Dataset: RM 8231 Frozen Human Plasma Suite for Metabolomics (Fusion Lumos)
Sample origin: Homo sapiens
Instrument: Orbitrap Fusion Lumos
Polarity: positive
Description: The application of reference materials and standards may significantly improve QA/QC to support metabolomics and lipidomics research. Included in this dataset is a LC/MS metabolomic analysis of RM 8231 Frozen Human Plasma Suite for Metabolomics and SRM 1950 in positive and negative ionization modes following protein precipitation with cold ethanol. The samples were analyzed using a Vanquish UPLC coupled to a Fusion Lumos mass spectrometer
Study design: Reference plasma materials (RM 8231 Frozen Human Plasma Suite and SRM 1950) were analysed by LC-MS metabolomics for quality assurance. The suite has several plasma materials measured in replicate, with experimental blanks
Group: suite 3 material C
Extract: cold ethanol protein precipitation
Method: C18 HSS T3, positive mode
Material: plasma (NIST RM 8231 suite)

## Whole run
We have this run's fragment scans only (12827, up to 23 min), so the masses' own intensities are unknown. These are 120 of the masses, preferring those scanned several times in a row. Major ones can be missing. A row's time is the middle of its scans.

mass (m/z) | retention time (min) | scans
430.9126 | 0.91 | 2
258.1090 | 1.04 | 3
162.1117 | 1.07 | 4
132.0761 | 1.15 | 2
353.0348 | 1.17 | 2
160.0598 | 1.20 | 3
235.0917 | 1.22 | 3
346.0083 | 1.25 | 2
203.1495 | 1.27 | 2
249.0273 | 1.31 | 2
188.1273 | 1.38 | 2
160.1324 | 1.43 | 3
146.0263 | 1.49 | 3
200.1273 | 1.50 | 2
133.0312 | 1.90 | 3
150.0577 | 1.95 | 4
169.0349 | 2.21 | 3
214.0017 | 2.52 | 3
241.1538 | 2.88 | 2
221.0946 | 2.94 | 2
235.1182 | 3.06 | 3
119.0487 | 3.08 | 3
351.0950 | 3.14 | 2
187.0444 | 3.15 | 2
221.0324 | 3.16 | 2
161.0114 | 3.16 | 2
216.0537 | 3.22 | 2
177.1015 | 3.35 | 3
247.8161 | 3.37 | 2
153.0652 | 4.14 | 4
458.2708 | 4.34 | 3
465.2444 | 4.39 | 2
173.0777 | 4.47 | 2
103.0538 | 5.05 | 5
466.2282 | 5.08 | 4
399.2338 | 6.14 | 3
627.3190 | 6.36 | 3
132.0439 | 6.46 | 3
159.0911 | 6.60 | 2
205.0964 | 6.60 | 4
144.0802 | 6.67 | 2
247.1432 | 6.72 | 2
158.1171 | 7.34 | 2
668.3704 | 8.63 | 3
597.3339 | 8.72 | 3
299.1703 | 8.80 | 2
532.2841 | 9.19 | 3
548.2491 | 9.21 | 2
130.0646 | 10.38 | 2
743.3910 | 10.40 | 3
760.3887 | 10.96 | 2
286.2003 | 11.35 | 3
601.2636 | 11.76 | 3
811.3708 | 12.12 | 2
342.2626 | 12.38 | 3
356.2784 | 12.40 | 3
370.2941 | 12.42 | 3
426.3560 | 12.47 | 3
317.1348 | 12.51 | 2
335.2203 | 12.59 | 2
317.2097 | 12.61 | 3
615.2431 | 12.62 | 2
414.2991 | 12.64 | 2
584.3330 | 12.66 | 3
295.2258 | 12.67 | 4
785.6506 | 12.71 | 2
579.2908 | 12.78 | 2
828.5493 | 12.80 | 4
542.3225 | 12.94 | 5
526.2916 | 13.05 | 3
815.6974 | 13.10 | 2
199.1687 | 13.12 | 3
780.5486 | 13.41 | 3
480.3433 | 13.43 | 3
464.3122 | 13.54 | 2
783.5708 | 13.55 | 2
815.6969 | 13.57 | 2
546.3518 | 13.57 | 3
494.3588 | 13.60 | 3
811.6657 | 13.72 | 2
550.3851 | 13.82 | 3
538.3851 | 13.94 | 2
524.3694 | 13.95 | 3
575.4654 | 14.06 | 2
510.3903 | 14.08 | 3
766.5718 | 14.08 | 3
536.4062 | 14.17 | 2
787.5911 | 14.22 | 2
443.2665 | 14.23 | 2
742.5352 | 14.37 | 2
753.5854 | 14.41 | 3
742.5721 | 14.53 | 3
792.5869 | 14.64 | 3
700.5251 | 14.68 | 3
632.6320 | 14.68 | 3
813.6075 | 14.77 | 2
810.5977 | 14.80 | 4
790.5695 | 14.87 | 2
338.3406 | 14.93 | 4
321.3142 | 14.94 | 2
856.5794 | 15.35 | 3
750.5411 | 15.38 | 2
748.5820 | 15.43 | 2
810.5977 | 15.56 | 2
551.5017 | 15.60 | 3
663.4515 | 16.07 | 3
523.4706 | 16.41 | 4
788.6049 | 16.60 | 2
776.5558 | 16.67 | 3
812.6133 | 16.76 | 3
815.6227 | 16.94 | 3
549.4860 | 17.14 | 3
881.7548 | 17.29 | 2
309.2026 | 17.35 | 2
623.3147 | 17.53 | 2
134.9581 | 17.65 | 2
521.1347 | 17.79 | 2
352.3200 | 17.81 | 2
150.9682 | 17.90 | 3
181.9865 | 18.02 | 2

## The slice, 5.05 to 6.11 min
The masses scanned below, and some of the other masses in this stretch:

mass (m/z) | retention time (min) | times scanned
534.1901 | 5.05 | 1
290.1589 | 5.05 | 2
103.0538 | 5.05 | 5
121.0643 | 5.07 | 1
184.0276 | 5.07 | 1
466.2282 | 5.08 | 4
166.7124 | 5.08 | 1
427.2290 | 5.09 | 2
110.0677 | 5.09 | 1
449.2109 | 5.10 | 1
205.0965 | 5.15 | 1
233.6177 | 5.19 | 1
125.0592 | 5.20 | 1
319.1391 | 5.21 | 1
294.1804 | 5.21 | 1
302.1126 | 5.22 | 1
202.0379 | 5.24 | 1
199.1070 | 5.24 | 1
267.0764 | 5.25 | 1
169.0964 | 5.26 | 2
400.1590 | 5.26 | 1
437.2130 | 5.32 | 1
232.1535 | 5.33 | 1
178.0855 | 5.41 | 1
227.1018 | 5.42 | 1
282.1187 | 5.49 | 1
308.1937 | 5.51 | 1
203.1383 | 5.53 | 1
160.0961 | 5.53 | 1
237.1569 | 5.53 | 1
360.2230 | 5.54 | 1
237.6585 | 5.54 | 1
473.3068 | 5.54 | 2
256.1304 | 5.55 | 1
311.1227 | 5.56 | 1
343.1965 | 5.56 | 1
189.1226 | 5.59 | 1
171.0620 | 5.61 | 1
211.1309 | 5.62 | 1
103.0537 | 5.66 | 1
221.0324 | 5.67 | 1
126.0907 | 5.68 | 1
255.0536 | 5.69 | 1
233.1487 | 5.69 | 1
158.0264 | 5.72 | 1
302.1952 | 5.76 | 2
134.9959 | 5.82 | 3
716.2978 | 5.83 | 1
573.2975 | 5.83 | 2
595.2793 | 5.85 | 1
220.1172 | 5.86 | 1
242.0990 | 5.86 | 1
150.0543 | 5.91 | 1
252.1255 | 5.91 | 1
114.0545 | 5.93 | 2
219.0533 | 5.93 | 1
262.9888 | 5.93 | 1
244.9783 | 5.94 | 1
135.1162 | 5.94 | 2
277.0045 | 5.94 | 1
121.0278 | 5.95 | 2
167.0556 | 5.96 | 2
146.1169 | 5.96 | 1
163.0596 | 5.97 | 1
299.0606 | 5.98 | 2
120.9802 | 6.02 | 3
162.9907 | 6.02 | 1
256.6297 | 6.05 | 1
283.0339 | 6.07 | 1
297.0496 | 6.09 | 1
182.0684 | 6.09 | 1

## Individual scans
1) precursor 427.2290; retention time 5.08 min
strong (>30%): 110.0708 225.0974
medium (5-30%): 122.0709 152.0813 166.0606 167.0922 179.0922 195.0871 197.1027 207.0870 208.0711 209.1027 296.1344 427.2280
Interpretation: Likely formula C18H30N6O6 ([M+H]+, ion C18H31N6O6+).
Assigned peaks: 427.2280 precursor; 296.1344 C14H20N2O5+•; 225.0974 C9H13N4O3+; 209.1027 C9H13N4O2+; 208.0711 C9H10N3O3+; 207.0870 C9H11N4O2+; 197.1027 C8H13N4O2+; 195.0871 C8H11N4O2+; 179.0922 C8H11N4O+; 167.0922 C7H11N4O+; 166.0606 C7H8N3O2+; 152.0813 C7H10N3O+; 122.0709 C6H8N3+; 110.0708 C5H8N3+
Possible structures for C18H30N6O6 [M+H]+ (probability): CC(C)CC(NC(=O)C(C)NC(=O)C(Cc1cnc[nH]1)NC(=O)C(N)CO)C(=O)O (in silico) 9%; CCC(C)C(NC(=O)C(C)NC(=O)C(Cc1cnc[nH]1)NC(=O)C(N)CO)C(=O)O (in silico) 3%; something else 88%

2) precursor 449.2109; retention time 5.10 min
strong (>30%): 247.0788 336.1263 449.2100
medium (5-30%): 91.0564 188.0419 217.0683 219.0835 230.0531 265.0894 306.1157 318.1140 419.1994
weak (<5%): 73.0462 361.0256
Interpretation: Elutes with scan 1, and together they fit one molecule, C18H30N6O6, as [M+H]+ there and [M+Na]+ here. That would make the ion C18H30N6NaO6+.
Assigned peaks: 449.2100 precursor; 419.1994 C17H28N6NaO5+; 336.1263 C12H19N5NaO5+; 318.1140 C12H17N5NaO4+; 306.1157 C11H17N5NaO4+; 265.0894 C9H14N4NaO4+; 247.0788 C9H12N4NaO3+; 219.0835 C8H12N4NaO2+; 188.0419 C7H7N3NaO2+

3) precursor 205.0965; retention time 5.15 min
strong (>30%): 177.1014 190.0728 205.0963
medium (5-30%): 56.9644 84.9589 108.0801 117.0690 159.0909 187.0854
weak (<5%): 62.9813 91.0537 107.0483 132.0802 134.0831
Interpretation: Likely formula C11H12N2O2 ([M+H]+, ion C11H13N2O2+).
Assigned peaks: 205.0963 precursor; 190.0728 C10H10N2O2+•; 187.0854 C11H11N2O+; 177.1014 C10H13N2O+; 159.0909 C10H11N2+; 132.0802 C9H10N+; 117.0690 C9H9+; 108.0801 C7H10N+; 107.0483 C7H7O+; 91.0537 C7H7+

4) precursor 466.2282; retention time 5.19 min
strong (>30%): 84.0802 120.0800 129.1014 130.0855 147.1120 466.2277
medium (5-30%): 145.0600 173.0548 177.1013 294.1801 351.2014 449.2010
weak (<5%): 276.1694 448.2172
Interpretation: Likely formula C21H31N5O7 ([M+H]+, ion C21H32N5O7+).
Assigned peaks: 466.2277 precursor; 449.2010 C21H29N4O7+; 448.2172 C21H30N5O6+; 177.1013 C10H13N2O+; 173.0548 C6H9N2O4+; 147.1120 C6H15N2O2+; 145.0600 C5H9N2O3+; 130.0855 C6H12NO2+; 129.1014 C6H13N2O+; 120.0800 C8H10N+; 84.0802 C5H10N+
Possible structures for C21H31N5O7 [M+H]+ (probability): NCCCCC(NC(=O)C(Cc1ccccc1)NC(=O)CNC(=O)C(N)CC(=O)O)C(=O)O (in silico) 22%; something else 78%

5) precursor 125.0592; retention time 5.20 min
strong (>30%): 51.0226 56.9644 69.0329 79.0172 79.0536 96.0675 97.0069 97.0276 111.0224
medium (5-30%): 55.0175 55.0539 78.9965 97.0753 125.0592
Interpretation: Ion formula C7H9O2+; adduct and structure open.
Assigned peaks: 125.0592 precursor; 97.0276 C5H5O2+; 79.0536 C6H7+; 79.0172 C5H3O+; 69.0329 C4H5O+; 55.0539 C4H7+; 55.0175 C3H3O+; 51.0226 C4H3+
Possible structures for C7H8O2 [M+H]+ (probability): Salicyl alcohol, OCc1ccccc1O 3%; but-2-enyl prop-2-ynoate, C#CC(=O)OCC=CC 3%; Gastrodigenin, OCc1ccc(O)cc1 3%; Methylhydroquinone, Cc1cc(O)ccc1O 3%; something else 88%

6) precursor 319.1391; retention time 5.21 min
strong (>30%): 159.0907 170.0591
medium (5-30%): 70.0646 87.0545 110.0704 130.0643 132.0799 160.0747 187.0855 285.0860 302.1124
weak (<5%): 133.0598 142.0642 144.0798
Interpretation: Likely Trp-Asn, NC(=O)CC(NC(=O)C(N)Cc1c[nH]c2ccccc12)C(=O)O or a close isomer (C15H18N4O4, [M+H]+). Likely class: Carboxylic acids and derivatives.
Assigned peaks: 302.1124 C15H16N3O4+; 187.0855 C11H11N2O+; 170.0591 C11H8NO+; 160.0747 C10H10NO+; 159.0907 C10H11N2+; 144.0798 C10H10N+; 132.0799 C9H10N+; 130.0643 C9H8N+; 110.0704 C5H8N3+; 87.0545 C3H7N2O+; 70.0646 C4H8N+

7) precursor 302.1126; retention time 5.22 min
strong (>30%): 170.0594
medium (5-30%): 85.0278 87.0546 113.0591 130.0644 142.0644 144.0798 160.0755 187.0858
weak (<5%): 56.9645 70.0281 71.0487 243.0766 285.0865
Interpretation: Appears at about the same time as scan 6, and the two masses fit one molecule, C15H18N4O4, as [M+H]+ there and [M+H-NH3]+ here. That would make the ion C15H16N3O4+.
Assigned peaks: 187.0858 C11H11N2O+; 170.0594 C11H8NO+; 160.0755 C10H10NO+; 144.0798 C10H10N+; 142.0644 C10H8N+; 130.0644 C9H8N+; 113.0591 C6H9O2+; 87.0546 C3H7N2O+; 85.0278 C4H5O2+

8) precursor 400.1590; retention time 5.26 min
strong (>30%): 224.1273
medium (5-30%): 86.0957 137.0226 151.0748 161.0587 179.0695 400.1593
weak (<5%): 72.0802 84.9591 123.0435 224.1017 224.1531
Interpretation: Ion formula probably C18H26NO9+.
Assigned peaks: 400.1593 precursor; 224.1273 C12H18NO3+; 179.0695 C10H11O3+; 161.0587 C10H9O2+; 151.0748 C9H11O2+; 137.0226 C7H5O3+; 86.0957 C5H12N+

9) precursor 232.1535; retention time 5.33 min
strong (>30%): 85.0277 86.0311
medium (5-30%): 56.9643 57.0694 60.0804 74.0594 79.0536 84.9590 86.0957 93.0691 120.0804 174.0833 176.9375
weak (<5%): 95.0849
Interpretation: acylcarnitine; CAR 4:0; C11H21NO4; [M+H]+.
Assigned peaks: 120.0804 C8H10N+; 95.0849 C7H11+; 93.0691 C7H9+; 86.0957 C5H12N+; 85.0277 C4H5O2+; 79.0536 C6H7+; 74.0594 C3H8NO+; 60.0804 C3H10N+; 57.0694 C4H9+

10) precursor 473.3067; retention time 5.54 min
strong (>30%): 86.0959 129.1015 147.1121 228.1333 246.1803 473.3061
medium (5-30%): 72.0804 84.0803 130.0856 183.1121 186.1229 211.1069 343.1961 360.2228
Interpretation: Likely formula C21H40N6O6 ([M+H]+, ion C21H41N6O6+). Likely class: Polypeptides.
Assigned peaks: 473.3061 precursor; 343.1961 C15H27N4O5+; 246.1803 C11H24N3O3+; 228.1333 C10H18N3O3+; 211.1069 C10H15N2O3+; 186.1229 C8H16N3O2+; 183.1121 C9H15N2O2+; 147.1121 C6H15N2O2+; 130.0856 C6H12NO2+; 129.1015 C6H13N2O+; 86.0959 C5H12N+; 84.0803 C5H10N+; 72.0804 C4H10N+
Possible structures for C21H40N6O6 [M+H]+ (probability): CCC(C)C(N)C(=O)NC(CC(N)=O)C(=O)NC(C(=O)NC(CCCCN)C(=O)O)C(C)C (in silico) 17%; something else 83%

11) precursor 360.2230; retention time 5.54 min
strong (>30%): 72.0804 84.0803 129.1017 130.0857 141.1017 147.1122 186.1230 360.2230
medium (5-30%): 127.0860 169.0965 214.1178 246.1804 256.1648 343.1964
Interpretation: Ion formula C15H30N5O5+; adduct and structure open. May be an in-source fragment.
Assigned peaks: 360.2230 precursor; 246.1804 C11H24N3O3+; 214.1178 C9H16N3O3+; 186.1230 C8H16N3O2+; 169.0965 C8H13N2O2+; 147.1122 C6H15N2O2+; 141.1017 C7H13N2O+; 130.0857 C6H12NO2+; 129.1017 C6H13N2O+; 127.0860 C6H11N2O+; 84.0803 C5H10N+; 72.0804 C4H10N+

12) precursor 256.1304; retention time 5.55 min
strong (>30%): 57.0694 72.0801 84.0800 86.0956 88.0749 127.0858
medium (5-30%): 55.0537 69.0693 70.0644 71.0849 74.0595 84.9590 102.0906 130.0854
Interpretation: By mass alone: 130.0854 C6H12NO2+, 102.0906 C5H12NO+, 88.0749 C4H10NO+, 86.0956 C5H12N+, 84.0800 C5H10N+, 74.0595 C3H8NO+, 72.0801 C4H10N+, 71.0849 C5H11+, 70.0644 C4H8N+, 69.0693 C5H9+, 57.0694 C4H9+, 55.0537 C4H7+. Often a marker: 86.0956 (leucine or isoleucine immonium), 84.0800 (lysine or pipecolate immonium); isomers are possible.

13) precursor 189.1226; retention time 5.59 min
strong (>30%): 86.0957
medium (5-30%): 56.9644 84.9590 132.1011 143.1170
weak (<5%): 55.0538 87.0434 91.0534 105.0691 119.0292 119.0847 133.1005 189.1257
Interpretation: Likely formula C8H16N2O3 ([M+H]+, ion C8H17N2O3+). Likely class: Carboxylic acids and derivatives.
Assigned peaks: 143.1170 C7H15N2O+; 132.1011 C6H14NO2+; 86.0957 C5H12N+

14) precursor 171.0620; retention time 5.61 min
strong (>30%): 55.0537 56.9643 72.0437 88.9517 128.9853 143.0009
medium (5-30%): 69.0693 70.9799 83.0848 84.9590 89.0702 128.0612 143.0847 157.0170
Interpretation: Ion formula probably C6H12NaO4+. Some main peaks are unassigned, so the spectrum may be mixed.

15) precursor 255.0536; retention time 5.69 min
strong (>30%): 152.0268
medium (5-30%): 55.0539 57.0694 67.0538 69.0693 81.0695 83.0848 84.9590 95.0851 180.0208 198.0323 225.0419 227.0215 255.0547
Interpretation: Formula only (level 4): C9H10N4O3S, [M+H]+.
Assigned peaks: 255.0547 precursor; 227.0215 C7H7N4O3S+; 225.0419 C8H9N4O2S+; 198.0323 C7H8N3O2S+; 180.0208 C7H6N3OS+; 152.0268 C6H6N3S+; 95.0851 C7H11+; 83.0848 C6H11+; 81.0695 C6H9+; 69.0693 C5H9+; 67.0538 C5H7+; 55.0539 C4H7+

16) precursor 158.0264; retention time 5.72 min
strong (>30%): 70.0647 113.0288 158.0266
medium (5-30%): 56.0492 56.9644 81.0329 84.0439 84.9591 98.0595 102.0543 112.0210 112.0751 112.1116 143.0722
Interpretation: Likely formula C6H7NO2S ([M+H]+, ion C6H8NO2S+).
Assigned peaks: 158.0266 precursor; 112.0210 C5H6NS+; 98.0595 C5H8NO+; 84.0439 C4H6NO+; 81.0329 C5H5O+; 70.0647 C4H8N+; 56.0492 C3H6N+
Possible structures for C6H7NO2S [M+H]+ (probability): Cc1ncsc1CC(=O)O 41%; something else 59%

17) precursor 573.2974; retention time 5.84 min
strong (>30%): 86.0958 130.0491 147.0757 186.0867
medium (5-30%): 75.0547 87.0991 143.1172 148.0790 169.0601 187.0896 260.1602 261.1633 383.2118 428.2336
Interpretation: Likely formula C23H40N8O9 ([M+H]+, ion C23H41N8O9+).
Assigned peaks: 428.2336 C15H34N5O9+; 260.1602 C12H18N7+; 186.0867 C7H12N3O3+; 169.0601 C7H9N2O3+; 147.0757 C5H11N2O3+; 143.1172 C7H15N2O+; 130.0491 C5H8NO3+; 86.0958 C5H12N+; 75.0547 C2H7N2O+

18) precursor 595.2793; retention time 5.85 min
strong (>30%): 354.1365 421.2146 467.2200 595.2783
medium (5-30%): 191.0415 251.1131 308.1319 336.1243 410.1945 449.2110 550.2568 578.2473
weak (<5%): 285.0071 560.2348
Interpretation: Appears at about the same time as scan 17, and the two masses fit one molecule, C23H40N8O9, as [M+H]+ there and [M+Na]+ here. That would make the ion C23H40N8NaO9+.
Assigned peaks: 595.2783 precursor; 550.2568 C22H37N7NaO8+; 410.1945 C11H29N7NaO8+; 354.1365 C12H21N5NaO6+; 308.1319 C12H22NO8+

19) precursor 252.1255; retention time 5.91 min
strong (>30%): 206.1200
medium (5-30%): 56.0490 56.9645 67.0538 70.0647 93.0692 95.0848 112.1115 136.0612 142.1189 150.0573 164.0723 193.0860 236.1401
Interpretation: Likely formula C10H21NO4S ([M+H]+, ion C10H22NO4S+).
Assigned peaks: 206.1200 C9H20NO2S+; 164.0723 C6H14NO2S+; 150.0573 C5H12NO2S+; 112.1115 C7H14N+; 95.0848 C7H11+; 93.0692 C7H9+; 70.0647 C4H8N+; 67.0538 C5H7+; 56.0490 C3H6N+
Possible structures for C10H21NO4S [M+H]+ (probability): 2-(2-ethylsulfonylethylamino)-4-methylpentanoic acid, CCS(=O)(=O)CCNC(CC(C)C)C(=O)O 19%; 2-(butylsulfonylamino)-4-methylpentanoic acid, CCCCS(=O)(=O)NC(CC(C)C)C(=O)O 6%; something else 75%

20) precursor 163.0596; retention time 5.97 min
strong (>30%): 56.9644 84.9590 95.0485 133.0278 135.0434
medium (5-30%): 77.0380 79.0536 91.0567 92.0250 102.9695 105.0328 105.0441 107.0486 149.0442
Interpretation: Ion formula probably C6H11O5+. Some main peaks are unassigned, so the spectrum may be mixed.

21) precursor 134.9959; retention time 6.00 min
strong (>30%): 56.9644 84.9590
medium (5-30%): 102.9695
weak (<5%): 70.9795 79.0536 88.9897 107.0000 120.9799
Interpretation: Likely calcium adduct ion: CaC2H7O4+.

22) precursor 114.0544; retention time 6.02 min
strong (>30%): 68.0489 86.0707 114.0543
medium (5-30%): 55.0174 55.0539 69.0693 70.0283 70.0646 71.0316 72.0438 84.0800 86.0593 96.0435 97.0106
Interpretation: Likely formula C5H7NO2 ([M+H]+, ion C5H8NO2+).
Assigned peaks: 114.0543 precursor; 96.0435 C5H6NO+; 86.0593 C4H8NO+; 72.0438 C3H6NO+; 70.0646 C4H8N+; 70.0283 C3H4NO+; 68.0489 C4H6N+; 55.0539 C4H7+; 55.0174 C3H3O+

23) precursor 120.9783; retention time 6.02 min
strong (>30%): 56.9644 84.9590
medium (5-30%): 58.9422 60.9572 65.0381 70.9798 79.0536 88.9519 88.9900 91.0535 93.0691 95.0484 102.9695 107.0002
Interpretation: Neutral losses: CH4O to 88.9519, C2H4O2 to 60.9572.

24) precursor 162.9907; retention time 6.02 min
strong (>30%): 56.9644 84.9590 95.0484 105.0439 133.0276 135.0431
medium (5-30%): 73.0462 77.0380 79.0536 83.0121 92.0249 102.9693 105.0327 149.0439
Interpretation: Likely calcium adduct ion: CaC3H7O5+.

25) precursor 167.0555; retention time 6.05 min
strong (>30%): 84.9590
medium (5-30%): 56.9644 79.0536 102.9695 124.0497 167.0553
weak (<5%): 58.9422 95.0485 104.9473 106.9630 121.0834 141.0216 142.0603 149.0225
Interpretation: Ion formula probably C6H7N4O2+. This spectrum alone may not be enough to confirm it. Some main peaks are unassigned, so the spectrum may be mixed.

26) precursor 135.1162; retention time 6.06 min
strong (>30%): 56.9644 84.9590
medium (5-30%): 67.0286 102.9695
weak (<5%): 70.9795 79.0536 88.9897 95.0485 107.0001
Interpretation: Ion formula probably C10H15+. Another ion of the same compound would help confirm this. Some main peaks are unassigned, so the spectrum may be mixed.

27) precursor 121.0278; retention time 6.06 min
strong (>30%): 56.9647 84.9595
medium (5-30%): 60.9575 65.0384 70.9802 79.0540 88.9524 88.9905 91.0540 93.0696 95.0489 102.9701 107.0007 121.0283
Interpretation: Likely calcium adduct ion: CaCH9N2O2+.

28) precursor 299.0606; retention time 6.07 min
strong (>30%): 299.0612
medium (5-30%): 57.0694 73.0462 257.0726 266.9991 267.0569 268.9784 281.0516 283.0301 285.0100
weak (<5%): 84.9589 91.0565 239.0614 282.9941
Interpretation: By mass alone: 57.0694 C4H9+.

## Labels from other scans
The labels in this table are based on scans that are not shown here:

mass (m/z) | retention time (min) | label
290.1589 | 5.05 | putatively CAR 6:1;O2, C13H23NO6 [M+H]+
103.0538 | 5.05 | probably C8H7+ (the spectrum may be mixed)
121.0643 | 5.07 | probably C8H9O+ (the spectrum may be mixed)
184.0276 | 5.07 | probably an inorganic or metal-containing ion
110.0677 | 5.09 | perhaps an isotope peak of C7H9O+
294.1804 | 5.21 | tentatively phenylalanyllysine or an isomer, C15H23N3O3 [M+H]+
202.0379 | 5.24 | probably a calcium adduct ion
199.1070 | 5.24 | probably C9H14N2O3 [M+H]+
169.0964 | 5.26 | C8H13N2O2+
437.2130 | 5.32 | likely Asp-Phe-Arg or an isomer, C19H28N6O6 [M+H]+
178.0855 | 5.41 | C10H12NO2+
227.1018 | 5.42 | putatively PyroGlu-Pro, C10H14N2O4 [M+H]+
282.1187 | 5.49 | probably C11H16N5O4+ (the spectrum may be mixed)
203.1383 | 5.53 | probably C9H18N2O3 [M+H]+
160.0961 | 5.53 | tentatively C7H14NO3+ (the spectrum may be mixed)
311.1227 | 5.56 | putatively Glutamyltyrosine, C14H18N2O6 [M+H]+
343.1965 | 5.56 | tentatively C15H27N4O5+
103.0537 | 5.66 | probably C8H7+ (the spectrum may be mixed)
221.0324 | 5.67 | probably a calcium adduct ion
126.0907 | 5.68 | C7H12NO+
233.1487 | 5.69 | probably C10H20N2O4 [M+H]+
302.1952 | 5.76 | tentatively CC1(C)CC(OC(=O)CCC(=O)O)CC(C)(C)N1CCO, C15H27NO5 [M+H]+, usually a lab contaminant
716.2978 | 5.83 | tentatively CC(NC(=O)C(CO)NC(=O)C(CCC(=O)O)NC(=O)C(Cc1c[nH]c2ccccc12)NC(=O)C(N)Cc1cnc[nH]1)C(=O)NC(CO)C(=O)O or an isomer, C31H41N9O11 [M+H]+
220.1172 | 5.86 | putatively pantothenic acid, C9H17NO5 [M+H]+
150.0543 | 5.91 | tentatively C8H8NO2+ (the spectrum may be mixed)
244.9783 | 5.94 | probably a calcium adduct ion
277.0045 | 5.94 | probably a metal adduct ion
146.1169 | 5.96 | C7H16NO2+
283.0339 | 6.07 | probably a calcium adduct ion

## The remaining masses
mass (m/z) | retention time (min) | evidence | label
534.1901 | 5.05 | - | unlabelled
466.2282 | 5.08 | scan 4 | probably C21H31N5O7 [M+H]+
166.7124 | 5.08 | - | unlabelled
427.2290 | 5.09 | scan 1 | probably C18H30N6O6 [M+H]+
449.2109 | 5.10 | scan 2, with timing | probably [M+Na]+ of the molecule that gives 427.2290 (C18H30N6O6)
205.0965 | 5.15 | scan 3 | probably C11H12N2O2 [M+H]+
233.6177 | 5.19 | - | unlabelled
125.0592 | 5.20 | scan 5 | C7H9O2+
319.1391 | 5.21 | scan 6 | likely Trp-Asn or an isomer, C15H18N4O4 [M+H]+
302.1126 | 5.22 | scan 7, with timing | probably [M+H-NH3]+ of the molecule that gives 319.1391 (likely Trp-Asn or an isomer)
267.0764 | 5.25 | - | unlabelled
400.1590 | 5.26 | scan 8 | tentatively C18H26NO9+
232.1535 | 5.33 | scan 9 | CAR 4:0, C11H21NO4 [M+H]+
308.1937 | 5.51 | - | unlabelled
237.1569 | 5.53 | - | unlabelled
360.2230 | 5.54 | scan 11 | C15H30N5O5+
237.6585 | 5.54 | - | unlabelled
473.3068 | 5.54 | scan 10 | probably C21H40N6O6 [M+H]+
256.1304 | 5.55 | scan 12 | unlabelled
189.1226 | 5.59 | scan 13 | probably C8H16N2O3 [M+H]+
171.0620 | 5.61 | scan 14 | tentatively C6H12NaO4+ (the spectrum may be mixed)
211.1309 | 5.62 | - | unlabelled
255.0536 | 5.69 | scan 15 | probably C9H10N4O3S [M+H]+
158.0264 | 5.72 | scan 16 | probably C6H7NO2S [M+H]+
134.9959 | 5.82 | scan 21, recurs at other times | probably a calcium adduct ion (perhaps background, or a peak's tail)
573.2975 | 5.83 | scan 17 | probably C23H40N8O9 [M+H]+
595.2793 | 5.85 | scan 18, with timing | probably [M+Na]+ of the molecule that gives 573.2975 (C23H40N8O9)
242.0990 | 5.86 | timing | probably [M+Na]+ of the molecule that gives 220.1172 (putatively pantothenic acid)
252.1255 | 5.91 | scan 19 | probably C10H21NO4S [M+H]+
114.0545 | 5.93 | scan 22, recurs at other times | probably C5H7NO2 [M+H]+ (perhaps background, or a peak's tail)
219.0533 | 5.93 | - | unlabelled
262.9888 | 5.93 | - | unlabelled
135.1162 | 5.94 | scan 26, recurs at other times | tentatively C10H15+ (the spectrum may be mixed) (perhaps background, or a peak's tail)
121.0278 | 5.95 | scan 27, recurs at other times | probably a calcium adduct ion (perhaps background, or a peak's tail)
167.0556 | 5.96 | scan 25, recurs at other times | tentatively C6H7N4O2+ (the spectrum may be mixed) (perhaps background, or a peak's tail)
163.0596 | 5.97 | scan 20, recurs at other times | tentatively C6H11O5+ (the spectrum may be mixed) (perhaps background, or a peak's tail)
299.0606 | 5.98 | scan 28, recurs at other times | unlabelled (perhaps background, or a peak's tail)
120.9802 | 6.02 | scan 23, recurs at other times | unlabelled (perhaps background, or a peak's tail)
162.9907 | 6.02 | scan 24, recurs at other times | probably a calcium adduct ion (perhaps background, or a peak's tail)
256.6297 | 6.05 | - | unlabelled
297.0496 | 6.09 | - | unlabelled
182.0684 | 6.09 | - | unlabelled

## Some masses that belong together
- At 5.09 min, 2 masses probably come from one molecule, C18H30N6O6: 427.2290 [M+H]+ and 449.2109 [M+Na]+.
- At 5.21 min, 2 masses probably come from one molecule, likely Trp-Asn or an isomer (C15H18N4O4): 319.1391 [M+H]+ and 302.1126 [M+H-NH3]+.
- At 5.83 min, 2 masses probably come from one molecule, C23H40N8O9: 573.2975 [M+H]+ and 595.2793 [M+Na]+.
- At 5.86 min, 2 masses probably come from one molecule, putatively pantothenic acid (C9H17NO5): 220.1172 [M+H]+ and 242.0990 [M+Na]+.